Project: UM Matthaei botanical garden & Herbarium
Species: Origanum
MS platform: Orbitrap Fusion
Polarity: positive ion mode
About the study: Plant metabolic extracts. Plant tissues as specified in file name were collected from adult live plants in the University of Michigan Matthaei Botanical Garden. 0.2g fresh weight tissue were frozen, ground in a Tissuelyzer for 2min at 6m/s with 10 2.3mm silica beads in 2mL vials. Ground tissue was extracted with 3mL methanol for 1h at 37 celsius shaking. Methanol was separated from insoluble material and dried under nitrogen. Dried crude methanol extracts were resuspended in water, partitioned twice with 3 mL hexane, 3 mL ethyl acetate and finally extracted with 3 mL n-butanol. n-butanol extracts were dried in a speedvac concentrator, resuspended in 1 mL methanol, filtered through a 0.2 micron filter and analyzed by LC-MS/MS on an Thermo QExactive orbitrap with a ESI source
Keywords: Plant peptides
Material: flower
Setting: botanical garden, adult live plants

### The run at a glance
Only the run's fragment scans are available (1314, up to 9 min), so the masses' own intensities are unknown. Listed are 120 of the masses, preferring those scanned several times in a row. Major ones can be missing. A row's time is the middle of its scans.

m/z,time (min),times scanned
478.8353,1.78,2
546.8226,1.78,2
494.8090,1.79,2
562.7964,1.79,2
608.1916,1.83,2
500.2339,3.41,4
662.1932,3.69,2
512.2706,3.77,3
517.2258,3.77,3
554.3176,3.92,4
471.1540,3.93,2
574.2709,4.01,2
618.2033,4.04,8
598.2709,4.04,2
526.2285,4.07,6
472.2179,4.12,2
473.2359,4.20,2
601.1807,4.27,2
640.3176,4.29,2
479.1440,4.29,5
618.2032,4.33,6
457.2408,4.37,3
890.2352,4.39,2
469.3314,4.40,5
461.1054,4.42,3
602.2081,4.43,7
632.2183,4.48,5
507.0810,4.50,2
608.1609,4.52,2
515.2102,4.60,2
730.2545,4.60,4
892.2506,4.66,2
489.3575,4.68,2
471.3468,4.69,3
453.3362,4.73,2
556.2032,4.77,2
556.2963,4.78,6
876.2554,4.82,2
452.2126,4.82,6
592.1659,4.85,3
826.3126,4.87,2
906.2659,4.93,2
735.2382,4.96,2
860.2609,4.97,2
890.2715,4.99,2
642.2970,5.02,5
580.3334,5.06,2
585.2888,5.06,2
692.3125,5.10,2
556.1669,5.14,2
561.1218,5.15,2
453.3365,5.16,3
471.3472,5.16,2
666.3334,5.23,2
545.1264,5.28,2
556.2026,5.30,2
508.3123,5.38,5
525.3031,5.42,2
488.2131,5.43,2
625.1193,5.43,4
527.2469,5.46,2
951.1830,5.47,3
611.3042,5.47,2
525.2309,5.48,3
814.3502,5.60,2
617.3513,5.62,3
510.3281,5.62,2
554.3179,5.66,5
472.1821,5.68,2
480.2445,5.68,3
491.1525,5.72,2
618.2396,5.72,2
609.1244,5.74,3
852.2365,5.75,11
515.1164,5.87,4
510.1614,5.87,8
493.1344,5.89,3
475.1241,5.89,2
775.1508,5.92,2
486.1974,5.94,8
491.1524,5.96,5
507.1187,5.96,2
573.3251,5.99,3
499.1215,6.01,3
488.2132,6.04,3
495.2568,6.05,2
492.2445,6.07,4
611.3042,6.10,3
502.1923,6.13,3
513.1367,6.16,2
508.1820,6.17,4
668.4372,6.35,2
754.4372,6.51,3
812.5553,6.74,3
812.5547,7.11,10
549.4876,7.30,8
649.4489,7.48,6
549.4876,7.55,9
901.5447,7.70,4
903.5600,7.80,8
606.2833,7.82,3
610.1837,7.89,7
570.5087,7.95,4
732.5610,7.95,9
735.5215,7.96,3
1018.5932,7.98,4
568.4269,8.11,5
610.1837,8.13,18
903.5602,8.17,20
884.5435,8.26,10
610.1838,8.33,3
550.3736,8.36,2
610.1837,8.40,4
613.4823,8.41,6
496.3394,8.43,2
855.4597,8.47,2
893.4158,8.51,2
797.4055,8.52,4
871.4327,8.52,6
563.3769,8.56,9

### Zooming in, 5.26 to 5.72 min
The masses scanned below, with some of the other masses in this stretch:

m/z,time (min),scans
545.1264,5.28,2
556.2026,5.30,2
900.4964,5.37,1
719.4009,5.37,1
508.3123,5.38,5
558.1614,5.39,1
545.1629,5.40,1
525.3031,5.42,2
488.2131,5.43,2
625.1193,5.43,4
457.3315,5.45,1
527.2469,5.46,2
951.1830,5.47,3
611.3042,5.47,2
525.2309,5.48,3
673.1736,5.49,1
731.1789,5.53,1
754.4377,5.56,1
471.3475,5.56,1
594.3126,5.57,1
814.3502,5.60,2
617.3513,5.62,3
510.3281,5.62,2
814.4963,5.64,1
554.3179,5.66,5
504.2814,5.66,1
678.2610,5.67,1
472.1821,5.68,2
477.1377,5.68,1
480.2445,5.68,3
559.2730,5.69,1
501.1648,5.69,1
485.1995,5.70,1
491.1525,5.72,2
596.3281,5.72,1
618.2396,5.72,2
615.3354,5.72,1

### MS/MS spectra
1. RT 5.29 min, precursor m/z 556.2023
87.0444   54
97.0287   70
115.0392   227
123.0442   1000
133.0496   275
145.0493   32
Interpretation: Likely formula C25H30O13 ([M+NH4]+, ion C25H34NO13+).
Peak assignments: m/z 133.0496 C5H9O4+; m/z 123.0442 C7H7O2+; m/z 115.0392 C5H7O3+; m/z 97.0287 C5H5O2+; m/z 87.0444 C4H7O2+

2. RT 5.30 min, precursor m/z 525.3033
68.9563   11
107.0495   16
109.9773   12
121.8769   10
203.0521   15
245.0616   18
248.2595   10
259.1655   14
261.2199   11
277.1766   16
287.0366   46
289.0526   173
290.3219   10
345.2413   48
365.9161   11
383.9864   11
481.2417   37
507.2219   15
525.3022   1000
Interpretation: Likely formula C26H46O9 ([M+Na]+, ion C26H46NaO9+).
Peak assignments: m/z 525.3022 C26H46NaO9+ (precursor); m/z 481.2417 C23H38NaO9+ (loss of C3H8); m/z 345.2413 C20H34NaO3+ (loss of C6H12O6); m/z 289.0526 C9H14NaO9+; m/z 287.0366 C9H12NaO9+; m/z 277.1766 C15H26NaO3+; m/z 261.2199 C16H30NaO+; m/z 203.0521 C6H12NaO6+; m/z 107.0495 C7H7O+

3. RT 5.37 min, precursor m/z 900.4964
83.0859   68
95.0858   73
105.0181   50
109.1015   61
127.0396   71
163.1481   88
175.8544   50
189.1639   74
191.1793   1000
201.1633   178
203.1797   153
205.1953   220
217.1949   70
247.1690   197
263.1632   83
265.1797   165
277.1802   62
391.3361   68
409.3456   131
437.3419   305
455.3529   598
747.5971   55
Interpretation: Likely formula C45H70O17 ([M+NH4]+, ion C45H74NO17+).
Peak assignments: m/z 455.3529 C30H47O3+; m/z 437.3419 C30H45O2+; m/z 409.3456 C29H45O+; m/z 391.3361 C29H43+; m/z 277.1802 C17H25O3+; m/z 265.1797 C16H25O3+; m/z 263.1632 C16H23O3+; m/z 247.1690 C16H23O2+; m/z 217.1949 C16H25+; m/z 205.1953 C15H25+; m/z 203.1797 C15H23+; m/z 201.1633 C15H21+; m/z 191.1793 C14H23+; m/z 189.1639 C14H21+; m/z 163.1481 C12H19+; m/z 127.0396 C6H7O3+; m/z 109.1015 C8H13+; m/z 105.0181 C3H5O4+; m/z 95.0858 C7H11+; m/z 83.0859 C6H11+

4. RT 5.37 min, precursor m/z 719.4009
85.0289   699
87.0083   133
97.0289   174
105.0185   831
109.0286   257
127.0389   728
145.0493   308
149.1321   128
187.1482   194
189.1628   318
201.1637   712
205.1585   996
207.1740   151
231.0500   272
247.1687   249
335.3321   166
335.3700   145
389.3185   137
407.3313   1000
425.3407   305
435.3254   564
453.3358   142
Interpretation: Composition C39H59O12+; not identified further.
Peak assignments: m/z 453.3358 C30H45O3+; m/z 435.3254 C30H43O2+; m/z 425.3407 C29H45O2+; m/z 407.3313 C29H43O+; m/z 335.3321 C23H43O+; m/z 247.1687 C16H23O2+; m/z 231.0500 C9H11O7+; m/z 207.1740 C14H23O+; m/z 205.1585 C14H21O+; m/z 201.1637 C15H21+; m/z 187.1482 C14H19+; m/z 149.1321 C11H17+; m/z 145.0493 C6H9O4+; m/z 127.0389 C6H7O3+; m/z 109.0286 C6H5O2+; m/z 105.0185 C3H5O4+; m/z 97.0289 C5H5O2+; m/z 87.0083 C3H3O3+; m/z 85.0289 C4H5O2+

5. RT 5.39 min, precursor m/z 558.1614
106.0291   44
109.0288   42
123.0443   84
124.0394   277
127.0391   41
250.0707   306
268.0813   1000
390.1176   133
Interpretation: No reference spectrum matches. Ranked ion formulas (unconfirmed): C27H28NO12+, score 0.81. Under C27H28NO12+: fragments: 390.1176 C19H20NO8+, 268.0813 C12H14NO6+, 250.0707 C12H12NO5+, 127.0391 C6H7O3+, 123.0443 C7H7O2+, 109.0288 C6H5O2+.

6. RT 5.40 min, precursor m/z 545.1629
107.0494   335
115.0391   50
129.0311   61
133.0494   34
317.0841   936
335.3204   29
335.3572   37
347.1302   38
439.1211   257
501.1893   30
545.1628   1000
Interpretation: Likely formula C25H30O12 ([M+Na]+, ion C25H30NaO12+).
Peak assignments: m/z 545.1628 C25H30NaO12+ (precursor); m/z 439.1211 C18H24NaO11+ (loss of C7H6O); m/z 347.1302 C13H24NaO9+ (loss of C12H6O3); m/z 317.0841 C11H18NaO9+; m/z 129.0311 C7H6NaO+; m/z 115.0391 C5H7O3+; m/z 107.0494 C7H7O+

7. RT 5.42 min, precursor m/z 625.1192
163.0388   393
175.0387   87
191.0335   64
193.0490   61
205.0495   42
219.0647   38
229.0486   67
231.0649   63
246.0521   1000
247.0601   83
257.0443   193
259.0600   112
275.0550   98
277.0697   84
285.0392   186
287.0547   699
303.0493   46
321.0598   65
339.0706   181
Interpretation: Likely formula C30H24O15 ([M+H]+, ion C30H25O15+).
Peak assignments: m/z 339.0706 C15H15O9+; m/z 321.0598 C15H13O8+; m/z 303.0493 C15H11O7+; m/z 287.0547 C15H11O6+; m/z 285.0392 C15H9O6+; m/z 277.0697 C14H13O6+; m/z 275.0550 C14H11O6+; m/z 259.0600 C14H11O5+; m/z 257.0443 C14H9O5+; m/z 247.0601 C13H11O5+; m/z 246.0521 C13H10O5+•; m/z 231.0649 C13H11O4+; m/z 229.0486 C13H9O4+; m/z 205.0495 C11H9O4+; m/z 193.0490 C10H9O4+; m/z 191.0335 C10H7O4+; m/z 175.0387 C10H7O3+; m/z 163.0388 C9H7O3+

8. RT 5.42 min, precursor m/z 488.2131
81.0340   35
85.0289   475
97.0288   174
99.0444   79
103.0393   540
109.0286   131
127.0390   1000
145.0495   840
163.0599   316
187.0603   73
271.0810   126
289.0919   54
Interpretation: Level 3: related to the [M+NH4]+ ion of 2-(hydroxymethyl)-6-[[3,4,5-trihydroxy-6-(4-prop-2-enylphenoxy)oxan-2-yl]methoxy]oxane-3,4,5-triol, C=CCc1ccc(OC2OC(COC3OC(CO)C(O)C(O)C3O)C(O)C(O)C2O)cc1, with +C (+12.0000 Da). So [M+NH4]+ of C22H30O11. The formula is firmer than the structure.
Peak assignments: m/z 289.0919 C12H17O8+ (loss of C10H17NO3); m/z 271.0810 C12H15O7+; m/z 163.0599 C6H11O5+; m/z 145.0495 C6H9O4+; m/z 127.0390 C6H7O3+; m/z 109.0286 C6H5O2+; m/z 103.0393 C4H7O3+; m/z 99.0444 C5H7O2+; m/z 97.0288 C5H5O2+; m/z 85.0289 C4H5O2+; m/z 81.0340 C5H5O+

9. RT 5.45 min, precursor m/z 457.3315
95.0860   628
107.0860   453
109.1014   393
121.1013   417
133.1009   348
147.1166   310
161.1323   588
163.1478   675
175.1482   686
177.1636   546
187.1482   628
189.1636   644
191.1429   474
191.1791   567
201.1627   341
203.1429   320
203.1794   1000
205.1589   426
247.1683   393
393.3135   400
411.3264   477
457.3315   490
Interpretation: Likely formula C29H44O4 ([M+H]+, ion C29H45O4+).
Peak assignments: m/z 457.3315 C29H45O4+ (precursor); m/z 411.3264 C28H43O2+ (loss of CH2O2); m/z 393.3135 C28H41O+ (loss of CH2O2 + H2O); m/z 247.1683 C16H23O2+; m/z 205.1589 C14H21O+; m/z 203.1794 C15H23+; m/z 203.1429 C14H19O+; m/z 191.1791 C14H23+; m/z 191.1429 C13H19O+; m/z 189.1636 C14H21+; m/z 187.1482 C14H19+; m/z 177.1636 C13H21+; m/z 175.1482 C13H19+; m/z 163.1478 C12H19+; m/z 161.1323 C12H17+; m/z 147.1166 C11H15+; m/z 133.1009 C10H13+; m/z 121.1013 C9H13+; m/z 109.1014 C8H13+; m/z 107.0860 C8H11+; m/z 95.0860 C7H11+

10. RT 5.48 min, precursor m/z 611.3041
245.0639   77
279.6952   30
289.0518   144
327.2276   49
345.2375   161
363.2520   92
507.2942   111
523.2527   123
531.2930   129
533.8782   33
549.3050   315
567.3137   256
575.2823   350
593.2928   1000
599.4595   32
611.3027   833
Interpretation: Likely formula C29H48O12 ([M+Na]+, ion C29H48NaO12+). Likely class: Prenol lipids.
Peak assignments: m/z 611.3027 C29H48NaO12+ (precursor); m/z 593.2928 C29H46NaO11+ (loss of H2O); m/z 567.3137 C28H48NaO10+ (loss of CO2); m/z 549.3050 C28H46NaO9+ (loss of CH2O3); m/z 531.2930 C28H44NaO8+ (loss of CH4O4); m/z 289.0518 C9H14NaO9+; m/z 245.0639 C8H14NaO7+

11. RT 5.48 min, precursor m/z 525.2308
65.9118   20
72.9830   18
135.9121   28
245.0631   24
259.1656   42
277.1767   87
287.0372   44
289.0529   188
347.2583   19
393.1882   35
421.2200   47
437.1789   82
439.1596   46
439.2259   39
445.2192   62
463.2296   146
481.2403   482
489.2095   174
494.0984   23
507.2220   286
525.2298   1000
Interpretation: Likely formula C24H38O11 ([M+Na]+, ion C24H38NaO11+).
Peak assignments: m/z 525.2298 C24H38NaO11+ (precursor); m/z 507.2220 C24H36NaO10+ (loss of H2O); m/z 481.2403 C23H38NaO9+ (loss of CO2); m/z 463.2296 C23H36NaO8+ (loss of CH2O3); m/z 445.2192 C23H34NaO7+ (loss of CH4O4); m/z 421.2200 C21H34NaO7+ (loss of C3H4O4); m/z 393.1882 C19H30NaO7+ (loss of C5H8O4); m/z 289.0529 C9H14NaO9+; m/z 287.0372 C9H12NaO9+; m/z 277.1767 C15H26NaO3+; m/z 245.0631 C8H14NaO7+

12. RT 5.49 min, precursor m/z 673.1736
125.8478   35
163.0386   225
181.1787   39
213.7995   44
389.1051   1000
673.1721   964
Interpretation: Ion formula probably C30H34NaO16+.
Peak assignments: m/z 673.1721 C30H34NaO16+ (precursor); m/z 389.1051 C14H22NaO11+; m/z 163.0386 C9H7O3+

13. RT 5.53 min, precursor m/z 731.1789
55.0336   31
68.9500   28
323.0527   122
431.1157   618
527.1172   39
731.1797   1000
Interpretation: Likely formula C32H36O18 ([M+Na]+, ion C32H36NaO18+).
Peak assignments: m/z 731.1797 C32H36NaO18+ (precursor); m/z 431.1157 C16H24NaO12+; m/z 323.0527 C16H12NaO6+
Ranked candidates for C32H36O18 [M+Na]+: COc1ccc(-c2cc(=O)c3c(O)cc(OC4OC(COC(C)=O)C(O)C(O)C4OC4OC(COC(C)=O)C(O)C(O)C4O)c(O)c3o2)cc1: 0.15; not listed: 0.85

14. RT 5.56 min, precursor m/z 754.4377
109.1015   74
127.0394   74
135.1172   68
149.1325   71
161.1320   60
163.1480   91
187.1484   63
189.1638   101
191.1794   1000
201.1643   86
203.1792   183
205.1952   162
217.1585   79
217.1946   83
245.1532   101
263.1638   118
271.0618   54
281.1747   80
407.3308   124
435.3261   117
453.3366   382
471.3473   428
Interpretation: Ion formula probably C39H64NO13+.
Peak assignments: m/z 471.3473 C30H47O4+; m/z 453.3366 C30H45O3+; m/z 435.3261 C30H43O2+; m/z 407.3308 C29H43O+; m/z 281.1747 C16H25O4+; m/z 271.0618 C15H11O5+; m/z 263.1638 C16H23O3+; m/z 245.1532 C16H21O2+; m/z 217.1946 C16H25+; m/z 217.1585 C15H21O+; m/z 205.1952 C15H25+; m/z 203.1792 C15H23+; m/z 201.1643 C15H21+; m/z 191.1794 C14H23+; m/z 189.1638 C14H21+; m/z 187.1484 C14H19+; m/z 163.1480 C12H19+; m/z 161.1320 C12H17+; m/z 149.1325 C11H17+; m/z 135.1172 C10H15+; m/z 127.0394 C6H7O3+; m/z 109.1015 C8H13+

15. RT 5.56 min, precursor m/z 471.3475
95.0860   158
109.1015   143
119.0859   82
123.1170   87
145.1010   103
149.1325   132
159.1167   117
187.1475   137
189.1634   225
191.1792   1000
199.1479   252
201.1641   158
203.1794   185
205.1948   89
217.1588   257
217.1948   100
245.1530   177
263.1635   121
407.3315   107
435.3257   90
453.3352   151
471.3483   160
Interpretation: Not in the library, but it fragments like Platanic acid (CC(=O)C1CCC2(C(=O)O)CCC3(C)C(CCC4C5(C)CCC(O)C(C)(C)C5CCC43C)C12) offset by +12.0000 = +C. That gives C30H46O4 ([M+H]+). The formula is firmer than the structure.
Peak assignments: m/z 471.3483 C30H47O4+ (precursor); m/z 453.3352 C30H45O3+ (loss of H2O); m/z 435.3257 C30H43O2+ (loss of 2 H2O); m/z 407.3315 C29H43O+ (loss of CH2O2 + H2O); m/z 245.1530 C16H21O2+; m/z 217.1948 C16H25+; m/z 217.1588 C15H21O+; m/z 203.1794 C15H23+; m/z 201.1641 C15H21+; m/z 199.1479 C15H19+; m/z 191.1792 C14H23+; m/z 189.1634 C14H21+; m/z 187.1475 C14H19+; m/z 159.1167 C12H15+; m/z 149.1325 C11H17+; m/z 145.1010 C11H13+; m/z 123.1170 C9H15+; m/z 119.0859 C9H11+; m/z 109.1015 C8H13+; m/z 95.0860 C7H11+

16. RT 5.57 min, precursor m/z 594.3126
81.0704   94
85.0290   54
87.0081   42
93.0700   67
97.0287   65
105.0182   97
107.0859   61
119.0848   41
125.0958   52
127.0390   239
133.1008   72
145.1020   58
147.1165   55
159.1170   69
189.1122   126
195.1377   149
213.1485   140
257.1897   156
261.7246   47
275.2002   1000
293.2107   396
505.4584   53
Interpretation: Likely formula C27H44O13 ([M+NH4]+, ion C27H48NO13+).
Peak assignments: m/z 293.2107 C18H29O3+; m/z 275.2002 C18H27O2+; m/z 257.1897 C18H25O+; m/z 213.1485 C12H21O3+; m/z 195.1377 C12H19O2+; m/z 189.1122 C9H17O4+; m/z 159.1170 C12H15+; m/z 147.1165 C11H15+; m/z 145.1020 C11H13+; m/z 133.1008 C10H13+; m/z 127.0390 C6H7O3+; m/z 125.0958 C8H13O+; m/z 119.0848 C9H11+; m/z 107.0859 C8H11+; m/z 105.0182 C3H5O4+; m/z 97.0287 C5H5O2+; m/z 93.0700 C7H9+; m/z 87.0081 C3H3O3+; m/z 85.0290 C4H5O2+; m/z 81.0704 C6H9+

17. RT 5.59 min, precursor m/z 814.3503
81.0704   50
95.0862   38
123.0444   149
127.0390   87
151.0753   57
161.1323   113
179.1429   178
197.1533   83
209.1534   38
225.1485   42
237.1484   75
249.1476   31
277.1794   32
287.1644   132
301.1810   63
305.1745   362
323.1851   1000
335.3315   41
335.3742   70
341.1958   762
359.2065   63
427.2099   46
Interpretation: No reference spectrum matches. Formula: undetermined. By mass alone: 161.1323 C12H17+, 123.0444 C7H7O2+.

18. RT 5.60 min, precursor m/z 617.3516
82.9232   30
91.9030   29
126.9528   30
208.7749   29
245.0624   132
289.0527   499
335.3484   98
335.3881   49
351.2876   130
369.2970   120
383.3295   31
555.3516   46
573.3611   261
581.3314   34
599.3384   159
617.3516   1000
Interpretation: Likely formula C29H54O12 ([M+Na]+, ion C29H54NaO12+).
Peak assignments: m/z 617.3516 C29H54NaO12+ (precursor); m/z 599.3384 C29H52NaO11+ (loss of H2O); m/z 573.3611 C28H54NaO10+ (loss of CO2); m/z 555.3516 C28H52NaO9+ (loss of CH2O3); m/z 369.2970 C20H42NaO4+; m/z 351.2876 C20H40NaO3+; m/z 289.0527 C9H14NaO9+; m/z 245.0624 C8H14NaO7+

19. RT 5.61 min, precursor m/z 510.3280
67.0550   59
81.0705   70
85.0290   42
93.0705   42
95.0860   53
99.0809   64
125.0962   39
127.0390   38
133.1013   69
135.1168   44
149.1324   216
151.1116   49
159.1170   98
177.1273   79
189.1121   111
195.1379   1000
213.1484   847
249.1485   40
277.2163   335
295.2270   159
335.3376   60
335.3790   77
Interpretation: Likely formula C24H44O10 ([M+NH4]+, ion C24H48NO10+).
Peak assignments: m/z 277.2163 C18H29O2+; m/z 249.1485 C15H21O3+; m/z 213.1484 C12H21O3+; m/z 195.1379 C12H19O2+; m/z 189.1121 C9H17O4+; m/z 177.1273 C12H17O+; m/z 159.1170 C12H15+; m/z 151.1116 C10H15O+; m/z 149.1324 C11H17+; m/z 135.1168 C10H15+; m/z 133.1013 C10H13+; m/z 99.0809 C6H11O+; m/z 95.0860 C7H11+; m/z 93.0705 C7H9+; m/z 85.0290 C4H5O2+; m/z 81.0705 C6H9+; m/z 67.0550 C5H7+

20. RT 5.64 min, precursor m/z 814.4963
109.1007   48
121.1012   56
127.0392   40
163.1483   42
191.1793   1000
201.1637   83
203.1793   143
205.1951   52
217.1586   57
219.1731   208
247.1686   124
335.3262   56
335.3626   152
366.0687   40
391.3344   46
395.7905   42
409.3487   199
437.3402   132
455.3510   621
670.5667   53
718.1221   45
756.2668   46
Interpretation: Likely formula C42H68O14 ([M+NH4]+, ion C42H72NO14+).
Peak assignments: m/z 455.3510 C30H47O3+; m/z 437.3402 C30H45O2+; m/z 409.3487 C29H45O+; m/z 391.3344 C29H43+; m/z 247.1686 C16H23O2+; m/z 217.1586 C15H21O+; m/z 205.1951 C15H25+; m/z 203.1793 C15H23+; m/z 201.1637 C15H21+; m/z 191.1793 C14H23+; m/z 163.1483 C12H19+; m/z 121.1012 C9H13+; m/z 109.1007 C8H13+
Ranked candidates for C42H68O14 [M+NH4]+: Eclalbasaponin I, CC1(C)CCC2(C(=O)OC3OC(CO)C(O)C(O)C3O)C(O)CC3(C)C(=CCC4C5(C)CCC(OC6OC(CO)C(O)C(O)C6O)C(C)(C)C5CCC43C)C2C1: 0.21; CC1(CO)CCC2(C(=O)OC3OC(CO)C(O)C(O)C3O)CCC3(C)C(=CCC4C5(C)CCC(OC6OC(CO)C(O)C(O)C6O)C(C)(C)C5CCC43C)C2C1: 0.07; not listed: 0.72

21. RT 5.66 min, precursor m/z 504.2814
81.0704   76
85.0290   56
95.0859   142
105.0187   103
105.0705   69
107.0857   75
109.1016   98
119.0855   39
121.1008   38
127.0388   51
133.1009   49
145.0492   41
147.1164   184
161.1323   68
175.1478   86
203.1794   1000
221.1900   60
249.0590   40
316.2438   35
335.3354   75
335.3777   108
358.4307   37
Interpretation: Likely formula C24H38O10 ([M+NH4]+, ion C24H42NO10+).
Peak assignments: m/z 221.1900 C15H25O+; m/z 203.1794 C15H23+; m/z 175.1478 C13H19+; m/z 161.1323 C12H17+; m/z 147.1164 C11H15+; m/z 145.0492 C6H9O4+; m/z 133.1009 C10H13+; m/z 127.0388 C6H7O3+; m/z 109.1016 C8H13+; m/z 107.0857 C8H11+; m/z 105.0705 C8H9+; m/z 105.0187 C3H5O4+; m/z 95.0859 C7H11+; m/z 85.0290 C4H5O2+; m/z 81.0704 C6H9+

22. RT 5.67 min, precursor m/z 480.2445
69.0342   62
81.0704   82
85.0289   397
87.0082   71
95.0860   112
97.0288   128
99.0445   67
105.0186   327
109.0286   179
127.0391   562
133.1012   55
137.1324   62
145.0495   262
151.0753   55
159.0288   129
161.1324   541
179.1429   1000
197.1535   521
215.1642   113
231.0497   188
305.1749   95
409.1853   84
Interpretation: Likely formula C21H34O11 ([M+NH4]+, ion C21H38NO11+).
Peak assignments: m/z 409.1853 C21H29O8+; m/z 305.1749 C18H25O4+; m/z 231.0497 C9H11O7+; m/z 215.1642 C12H23O3+; m/z 197.1535 C12H21O2+; m/z 179.1429 C12H19O+; m/z 161.1324 C12H17+; m/z 159.0288 C6H7O5+; m/z 151.0753 C9H11O2+; m/z 145.0495 C6H9O4+; m/z 137.1324 C10H17+; m/z 133.1012 C10H13+; m/z 127.0391 C6H7O3+; m/z 109.0286 C6H5O2+; m/z 105.0186 C3H5O4+; m/z 99.0445 C5H7O2+; m/z 97.0288 C5H5O2+; m/z 95.0860 C7H11+; m/z 87.0082 C3H3O3+; m/z 85.0289 C4H5O2+; m/z 81.0704 C6H9+; m/z 69.0342 C4H5O+

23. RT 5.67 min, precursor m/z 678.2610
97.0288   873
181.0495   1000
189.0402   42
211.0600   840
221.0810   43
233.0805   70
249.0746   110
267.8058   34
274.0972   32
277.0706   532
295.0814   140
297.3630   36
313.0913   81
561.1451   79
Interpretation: Likely formula C29H40O17 ([M+NH4]+, ion C29H44NO17+). Likely class: Tannins.
Peak assignments: m/z 561.1451 C23H29O16+ (loss of C6H15NO); m/z 313.0913 C14H17O8+; m/z 295.0814 C14H15O7+; m/z 277.0706 C14H13O6+; m/z 233.0805 C13H13O4+; m/z 221.0810 C12H13O4+; m/z 211.0600 C10H11O5+; m/z 189.0402 C7H9O6+; m/z 181.0495 C9H9O4+; m/z 97.0288 C5H5O2+

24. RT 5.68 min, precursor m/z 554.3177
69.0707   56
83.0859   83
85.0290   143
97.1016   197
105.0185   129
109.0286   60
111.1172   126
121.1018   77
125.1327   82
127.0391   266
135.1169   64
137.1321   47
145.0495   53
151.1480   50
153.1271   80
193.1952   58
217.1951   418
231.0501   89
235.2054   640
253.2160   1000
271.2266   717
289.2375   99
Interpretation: Likely formula C25H44O12 ([M+NH4]+, ion C25H48NO12+).
Peak assignments: m/z 289.2375 C16H33O4+; m/z 271.2266 C16H31O3+; m/z 253.2160 C16H29O2+; m/z 235.2054 C16H27O+; m/z 231.0501 C9H11O7+; m/z 217.1951 C16H25+; m/z 193.1952 C14H25+; m/z 153.1271 C10H17O+; m/z 151.1480 C11H19+; m/z 145.0495 C6H9O4+; m/z 137.1321 C10H17+; m/z 135.1169 C10H15+; m/z 127.0391 C6H7O3+; m/z 125.1327 C9H17+; m/z 121.1018 C9H13+; m/z 111.1172 C8H15+; m/z 109.0286 C6H5O2+; m/z 105.0185 C3H5O4+; m/z 97.1016 C7H13+; m/z 85.0290 C4H5O2+; m/z 83.0859 C6H11+; m/z 69.0707 C5H9+

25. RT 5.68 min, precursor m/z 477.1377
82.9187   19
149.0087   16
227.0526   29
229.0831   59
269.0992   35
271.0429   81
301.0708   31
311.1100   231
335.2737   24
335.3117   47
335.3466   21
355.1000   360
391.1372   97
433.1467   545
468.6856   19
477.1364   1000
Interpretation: Likely formula C21H26O11 ([M+Na]+, ion C21H26NaO11+).
Peak assignments: m/z 477.1364 C21H26NaO11+ (precursor); m/z 433.1467 C20H26NaO9+ (loss of CO2); m/z 391.1372 C18H24NaO8+ (loss of C3H2O3); m/z 355.1000 C14H20NaO9+ (loss of C7H6O2); m/z 311.1100 C13H20NaO7+ (loss of C8H6O4); m/z 301.0708 C16H13O6+; m/z 271.0429 C9H12NaO8+; m/z 269.0992 C11H18NaO6+; m/z 229.0831 C12H14NaO3+; m/z 227.0526 C8H12NaO6+
Ranked candidates for C21H26O11 [M+Na]+: CC(=CCOC(=O)c1ccccc1)COC1OC(COC(=O)CC(=O)O)C(O)C(O)C1O (in silico): 0.15; not listed: 0.85

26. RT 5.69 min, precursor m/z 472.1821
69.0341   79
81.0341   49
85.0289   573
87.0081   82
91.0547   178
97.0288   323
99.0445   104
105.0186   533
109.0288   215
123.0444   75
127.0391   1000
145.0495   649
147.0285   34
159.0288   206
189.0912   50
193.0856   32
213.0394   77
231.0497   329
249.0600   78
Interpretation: Comes out with scan 25, and together they fit one molecule, C21H26O11, as [M+Na]+ there and [M+NH4]+ here. The ion is then C21H30NO11+.
Peak assignments: m/z 249.0600 C9H13O8+; m/z 231.0497 C9H11O7+; m/z 213.0394 C9H9O6+; m/z 189.0912 C12H13O2+; m/z 159.0288 C6H7O5+; m/z 145.0495 C6H9O4+; m/z 127.0391 C6H7O3+; m/z 123.0444 C7H7O2+; m/z 109.0288 C6H5O2+; m/z 105.0186 C3H5O4+; m/z 99.0445 C5H7O2+; m/z 97.0288 C5H5O2+; m/z 91.0547 C7H7+; m/z 87.0081 C3H3O3+; m/z 85.0289 C4H5O2+; m/z 81.0341 C5H5O+; m/z 69.0341 C4H5O+

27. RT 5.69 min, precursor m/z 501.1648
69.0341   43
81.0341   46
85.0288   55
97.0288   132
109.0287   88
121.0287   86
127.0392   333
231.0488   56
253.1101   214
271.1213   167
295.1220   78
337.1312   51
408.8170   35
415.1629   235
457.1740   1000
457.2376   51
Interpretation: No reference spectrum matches. Ranked ion formulas (unconfirmed): C28H25N2O7+, score 0.12. Precursor loses CO2 to 457.1740. By mass alone: 127.0392 C6H7O3+, 109.0287 C6H5O2+, 97.0288 C5H5O2+, 85.0288 C4H5O2+.

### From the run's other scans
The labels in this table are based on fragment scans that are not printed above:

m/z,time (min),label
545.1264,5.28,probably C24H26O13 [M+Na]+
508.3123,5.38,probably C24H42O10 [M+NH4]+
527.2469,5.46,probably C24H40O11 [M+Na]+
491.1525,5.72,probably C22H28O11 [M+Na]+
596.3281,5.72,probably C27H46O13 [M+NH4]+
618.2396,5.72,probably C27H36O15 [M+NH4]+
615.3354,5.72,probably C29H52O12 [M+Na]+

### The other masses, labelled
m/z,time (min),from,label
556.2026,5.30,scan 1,probably C25H30O13 [M+NH4]+
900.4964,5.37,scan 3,probably C45H70O17 [M+NH4]+
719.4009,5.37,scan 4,C39H59O12+
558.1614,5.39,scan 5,no label
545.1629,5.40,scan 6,probably C25H30O12 [M+Na]+
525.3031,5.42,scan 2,probably C26H46O9 [M+Na]+
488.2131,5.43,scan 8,probably C22H30O11 [M+NH4]+
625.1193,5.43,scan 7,probably C30H24O15 [M+H]+
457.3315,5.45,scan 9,probably C29H44O4 [M+H]+
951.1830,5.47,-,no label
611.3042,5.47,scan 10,probably C29H48O12 [M+Na]+
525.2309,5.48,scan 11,probably C24H38O11 [M+Na]+
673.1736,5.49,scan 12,tentatively C30H34NaO16+
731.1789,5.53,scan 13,probably C32H36O18 [M+Na]+
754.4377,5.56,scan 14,tentatively C39H64NO13+
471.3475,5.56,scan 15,probably C30H46O4 [M+H]+
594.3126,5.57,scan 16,probably C27H44O13 [M+NH4]+
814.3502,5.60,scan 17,no label
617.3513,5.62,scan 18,probably C29H54O12 [M+Na]+
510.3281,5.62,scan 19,probably C24H44O10 [M+NH4]+
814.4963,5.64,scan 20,probably C42H68O14 [M+NH4]+
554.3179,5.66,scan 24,probably C25H44O12 [M+NH4]+
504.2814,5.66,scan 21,probably C24H38O10 [M+NH4]+
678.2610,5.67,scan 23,probably C29H40O17 [M+NH4]+
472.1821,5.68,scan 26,probably C21H26O11 [M+NH4]+
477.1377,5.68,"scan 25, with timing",probably [M+Na]+ of the molecule that gives 472.1821 (C21H26O11)
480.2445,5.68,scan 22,probably C21H34O11 [M+NH4]+
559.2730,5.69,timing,probably [M+Na]+ of the molecule that gives 554.3179 (C25H44O12)
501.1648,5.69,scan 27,no label
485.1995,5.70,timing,probably [M+Na]+ of the molecule that gives 480.2445 (C21H34O11)

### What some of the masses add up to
- At 5.66 min, 2 masses probably come from one molecule, C25H44O12: 554.3179 [M+NH4]+ and 559.2730 [M+Na]+.
- At 5.68 min, 2 masses probably come from one molecule, C21H26O11: 472.1821 [M+NH4]+ and 477.1377 [M+Na]+.
- At 5.68 min, 2 masses probably come from one molecule, C21H34O11: 480.2445 [M+NH4]+ and 485.1995 [M+Na]+.